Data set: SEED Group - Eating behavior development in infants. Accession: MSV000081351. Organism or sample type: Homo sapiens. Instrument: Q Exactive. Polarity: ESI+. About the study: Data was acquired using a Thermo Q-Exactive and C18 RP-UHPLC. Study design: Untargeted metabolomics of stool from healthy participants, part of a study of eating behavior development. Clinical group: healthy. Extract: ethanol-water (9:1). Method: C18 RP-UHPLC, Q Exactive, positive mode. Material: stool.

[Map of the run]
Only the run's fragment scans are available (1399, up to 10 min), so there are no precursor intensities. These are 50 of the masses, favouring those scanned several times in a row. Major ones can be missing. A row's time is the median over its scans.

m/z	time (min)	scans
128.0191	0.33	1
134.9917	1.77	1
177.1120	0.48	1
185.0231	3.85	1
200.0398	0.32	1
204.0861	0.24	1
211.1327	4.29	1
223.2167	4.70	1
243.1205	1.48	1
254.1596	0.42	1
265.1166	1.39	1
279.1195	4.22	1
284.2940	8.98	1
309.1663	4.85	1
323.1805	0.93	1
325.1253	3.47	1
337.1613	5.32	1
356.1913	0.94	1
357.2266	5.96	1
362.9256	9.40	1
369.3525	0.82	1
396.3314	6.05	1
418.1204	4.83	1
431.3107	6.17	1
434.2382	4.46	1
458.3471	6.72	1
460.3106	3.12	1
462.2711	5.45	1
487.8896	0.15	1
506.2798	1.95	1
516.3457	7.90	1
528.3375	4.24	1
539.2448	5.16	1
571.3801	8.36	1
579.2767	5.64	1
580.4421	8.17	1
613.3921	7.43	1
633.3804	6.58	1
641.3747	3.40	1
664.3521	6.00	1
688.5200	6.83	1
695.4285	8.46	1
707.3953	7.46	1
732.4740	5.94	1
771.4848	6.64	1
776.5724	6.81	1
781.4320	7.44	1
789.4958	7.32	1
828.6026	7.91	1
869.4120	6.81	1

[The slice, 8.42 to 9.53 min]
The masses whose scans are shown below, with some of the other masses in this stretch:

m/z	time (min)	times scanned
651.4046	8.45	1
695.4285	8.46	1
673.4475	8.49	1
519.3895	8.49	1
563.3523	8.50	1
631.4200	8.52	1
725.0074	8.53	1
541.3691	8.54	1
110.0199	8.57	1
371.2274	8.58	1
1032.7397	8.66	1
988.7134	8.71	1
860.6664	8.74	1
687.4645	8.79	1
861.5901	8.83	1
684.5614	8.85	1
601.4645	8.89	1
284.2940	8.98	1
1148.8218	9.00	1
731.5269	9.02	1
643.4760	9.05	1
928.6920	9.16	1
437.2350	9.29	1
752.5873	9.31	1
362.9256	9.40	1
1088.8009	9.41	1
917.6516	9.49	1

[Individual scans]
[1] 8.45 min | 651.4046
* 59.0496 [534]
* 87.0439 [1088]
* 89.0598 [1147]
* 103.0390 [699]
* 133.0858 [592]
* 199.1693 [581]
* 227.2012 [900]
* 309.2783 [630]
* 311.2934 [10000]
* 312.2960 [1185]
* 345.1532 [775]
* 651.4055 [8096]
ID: Small ions: 103.0390 C4H7O3+, 89.0598 C4H9O2+, 87.0439 C4H7O2+, 59.0496 C3H7O+.

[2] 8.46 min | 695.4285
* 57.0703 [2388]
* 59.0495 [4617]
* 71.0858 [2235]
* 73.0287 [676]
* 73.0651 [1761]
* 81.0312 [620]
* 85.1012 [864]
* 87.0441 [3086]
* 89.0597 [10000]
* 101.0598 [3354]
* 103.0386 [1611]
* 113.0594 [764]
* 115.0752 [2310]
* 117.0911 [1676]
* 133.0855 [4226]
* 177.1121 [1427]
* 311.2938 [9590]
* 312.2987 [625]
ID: Small ions: 117.0911 C6H13O2+, 115.0752 C6H11O2+, 113.0594 C6H9O2+, 103.0386 C4H7O3+, 101.0598 C5H9O2+, 89.0597 C4H9O2+, 87.0441 C4H7O2+, 85.1012 C6H13+, 73.0651 C4H9O+, 73.0287 C3H5O2+, 71.0858 C5H11+, 59.0495 C3H7O+, 57.0703 C4H9+.

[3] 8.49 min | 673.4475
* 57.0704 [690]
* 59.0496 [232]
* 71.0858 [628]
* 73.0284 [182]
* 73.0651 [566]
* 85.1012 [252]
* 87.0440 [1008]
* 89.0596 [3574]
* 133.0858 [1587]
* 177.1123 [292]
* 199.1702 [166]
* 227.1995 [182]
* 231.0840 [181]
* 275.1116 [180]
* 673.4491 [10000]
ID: [M+Na]+ of C34H66O11; a weak lead is CCCCCCCCCCCCCCCCCC(=O)OCCOCCOCCOCCOCCOCCOCCOCC(=O)O or something close to it. A better scan would help confirm this.
Peak formulas, by exact mass: 57.0704 = C4H9+; 59.0496 = C3H7O+; 71.0858 = C5H11+; 73.0284 = C3H5O2+; 73.0651 = C4H9O+; 85.1012 = C6H13+; 87.0440 = C4H7O2+; 89.0596 = C4H9O2+; 177.1123 = C8H17O4+; 227.1995 = C14H27O2+; 231.0840 = C8H16NaO6+; 275.1116 = C12H19O7+; 673.4491 = C34H66NaO11+ precursor

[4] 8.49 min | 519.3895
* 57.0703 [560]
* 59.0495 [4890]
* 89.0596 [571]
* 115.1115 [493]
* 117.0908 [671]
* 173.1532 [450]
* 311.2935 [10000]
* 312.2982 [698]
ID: [M+H]+ of C28H54O8; a weak lead is CCCCCCCCCCCCCCCCCC(=O)OCCOCCOCCOCCOCC(=O)O or something close to it. This ion alone may not settle the call.
Peak formulas, by exact mass: 57.0703 = C4H9+; 59.0495 = C3H7O+; 115.1115 = C7H15O+; 117.0908 = C6H13O2+; 173.1532 = C10H21O2+; 311.2935 = C20H39O2+

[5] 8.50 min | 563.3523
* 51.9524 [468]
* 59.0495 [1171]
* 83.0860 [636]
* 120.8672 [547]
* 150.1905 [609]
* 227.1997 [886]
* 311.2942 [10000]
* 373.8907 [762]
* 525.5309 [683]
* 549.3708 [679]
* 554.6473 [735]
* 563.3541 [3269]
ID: Comes out with scan 4, and the two masses fit one molecule, C28H54O8, as [M+H]+ there and [M+2Na-H]+ here. Without that clue: Ranked ion formulas (unconfirmed): C27H51N2O10+, score 0.20. Small ions: 83.0860 C6H11+, 59.0495 C3H7O+.

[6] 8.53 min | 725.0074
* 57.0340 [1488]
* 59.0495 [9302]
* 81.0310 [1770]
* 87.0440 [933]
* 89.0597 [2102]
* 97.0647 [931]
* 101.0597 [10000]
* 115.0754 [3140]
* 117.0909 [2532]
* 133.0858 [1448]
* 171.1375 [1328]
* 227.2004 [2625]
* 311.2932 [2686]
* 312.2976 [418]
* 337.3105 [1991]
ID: Small ions: 117.0909 C6H13O2+, 115.0754 C6H11O2+, 101.0597 C5H9O2+, 97.0647 C6H9O+, 89.0597 C4H9O2+, 87.0440 C4H7O2+, 59.0495 C3H7O+, 57.0340 C3H5O+.

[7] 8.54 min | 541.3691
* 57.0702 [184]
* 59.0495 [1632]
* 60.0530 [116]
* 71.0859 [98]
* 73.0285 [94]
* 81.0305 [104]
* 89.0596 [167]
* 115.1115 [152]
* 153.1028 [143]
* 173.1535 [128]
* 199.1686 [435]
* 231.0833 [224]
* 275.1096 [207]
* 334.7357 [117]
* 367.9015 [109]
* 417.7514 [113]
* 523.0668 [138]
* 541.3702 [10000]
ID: Likely CCCCCCCCCCCCCCCCCC(=O)OCCOCCOCCOCCOCC(=O)O or a close isomer (C28H54O8, [M+Na]+). Likely class: Carboxylic acids and derivatives. A better scan would help confirm this.
Peak formulas, by exact mass: 57.0702 = C4H9+; 59.0495 = C3H7O+; 71.0859 = C5H11+; 73.0285 = C3H5O2+; 81.0305 = C3H6NaO+; 115.1115 = C7H15O+; 173.1535 = C10H21O2+; 199.1686 = C12H23O2+; 231.0833 = C8H16NaO6+; 275.1096 = C10H20NaO7+; 541.3702 = C28H54NaO8+ precursor

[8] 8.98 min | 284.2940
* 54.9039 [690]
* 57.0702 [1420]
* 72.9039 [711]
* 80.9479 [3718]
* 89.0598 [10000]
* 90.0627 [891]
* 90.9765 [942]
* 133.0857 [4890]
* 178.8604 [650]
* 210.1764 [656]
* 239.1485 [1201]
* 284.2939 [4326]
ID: Ion formula probably C18H38NO+. Much of the strong signal is not assigned to this ion.

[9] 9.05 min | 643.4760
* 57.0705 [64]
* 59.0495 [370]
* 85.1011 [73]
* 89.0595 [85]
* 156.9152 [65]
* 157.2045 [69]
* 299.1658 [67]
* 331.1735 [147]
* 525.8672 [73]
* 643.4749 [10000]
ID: Ion formula probably C34H68NaO9+. This ion alone may not settle the call.
Peak formulas, by exact mass: 57.0705 = C4H9+; 59.0495 = C3H7O+; 85.1011 = C6H13+; 643.4749 = C34H68NaO9+ precursor

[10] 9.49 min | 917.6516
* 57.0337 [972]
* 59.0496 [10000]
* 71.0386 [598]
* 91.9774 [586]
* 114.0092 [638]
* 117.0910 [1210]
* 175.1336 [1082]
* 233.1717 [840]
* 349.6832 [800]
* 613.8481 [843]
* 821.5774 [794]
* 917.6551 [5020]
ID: Small ions: 117.0910 C6H13O2+, 59.0496 C3H7O+, 57.0337 C3H5O+.

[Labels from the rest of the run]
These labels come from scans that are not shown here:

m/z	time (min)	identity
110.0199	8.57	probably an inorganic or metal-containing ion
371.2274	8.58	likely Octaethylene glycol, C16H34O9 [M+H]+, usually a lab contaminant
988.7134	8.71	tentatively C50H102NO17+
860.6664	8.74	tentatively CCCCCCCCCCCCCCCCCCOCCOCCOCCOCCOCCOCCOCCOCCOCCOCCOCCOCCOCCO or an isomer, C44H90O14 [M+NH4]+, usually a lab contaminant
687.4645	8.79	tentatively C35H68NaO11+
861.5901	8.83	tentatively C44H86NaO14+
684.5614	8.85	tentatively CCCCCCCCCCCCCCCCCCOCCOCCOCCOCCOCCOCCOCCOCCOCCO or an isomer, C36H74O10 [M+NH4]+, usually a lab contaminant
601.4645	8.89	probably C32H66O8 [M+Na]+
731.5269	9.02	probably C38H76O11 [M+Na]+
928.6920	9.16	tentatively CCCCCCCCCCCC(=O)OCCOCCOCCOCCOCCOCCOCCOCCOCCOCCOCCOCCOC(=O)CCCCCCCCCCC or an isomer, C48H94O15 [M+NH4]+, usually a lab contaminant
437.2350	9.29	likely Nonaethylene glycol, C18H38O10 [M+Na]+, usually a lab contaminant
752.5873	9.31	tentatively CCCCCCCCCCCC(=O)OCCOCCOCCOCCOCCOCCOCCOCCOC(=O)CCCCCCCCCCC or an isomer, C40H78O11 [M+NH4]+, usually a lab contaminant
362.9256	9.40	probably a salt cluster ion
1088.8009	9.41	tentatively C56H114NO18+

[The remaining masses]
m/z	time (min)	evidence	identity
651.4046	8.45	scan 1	unlabelled
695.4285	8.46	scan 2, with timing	probably [M+2Na-H]+ of the molecule that gives 673.4475 (C34H66O11), usually a lab contaminant
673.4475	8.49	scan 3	tentatively CCCCCCCCCCCCCCCCCC(=O)OCCOCCOCCOCCOCCOCCOCCOCC(=O)O or an isomer, C34H66O11 [M+Na]+, usually a lab contaminant
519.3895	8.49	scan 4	tentatively CCCCCCCCCCCCCCCCCC(=O)OCCOCCOCCOCCOCC(=O)O or an isomer, C28H54O8 [M+H]+, usually a lab contaminant
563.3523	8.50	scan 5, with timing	probably [M+2Na-H]+ of the molecule that gives 541.3691 (likely CCCCCCCCCCCCCCCCCC(=O)OCCOCCOCCOCCOCC(=O)O or an isomer), usually a lab contaminant
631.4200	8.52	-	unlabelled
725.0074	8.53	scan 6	unlabelled
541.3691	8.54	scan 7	likely CCCCCCCCCCCCCCCCCC(=O)OCCOCCOCCOCCOCC(=O)O or an isomer, C28H54O8 [M+Na]+, usually a lab contaminant
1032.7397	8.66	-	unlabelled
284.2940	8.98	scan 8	tentatively C18H38NO+ (the spectrum may be mixed)
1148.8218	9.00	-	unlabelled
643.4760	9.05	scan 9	tentatively C34H68NaO9+
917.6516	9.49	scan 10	unlabelled

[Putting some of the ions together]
- At 8.49 min, 2 masses probably come from one molecule, tentatively CCCCCCCCCCCCCCCCCC(=O)OCCOCCOCCOCCOCCOCCOCCOCC(=O)O or an isomer (C34H66O11), usually a lab contaminant: 673.4475 [M+Na]+ and 695.4285 [M+2Na-H]+.
- At 8.54 min, 2 masses probably come from one molecule, likely CCCCCCCCCCCCCCCCCC(=O)OCCOCCOCCOCCOCC(=O)O or an isomer (C28H54O8), usually a lab contaminant: 541.3691 [M+Na]+ and 563.3523 [M+2Na-H]+.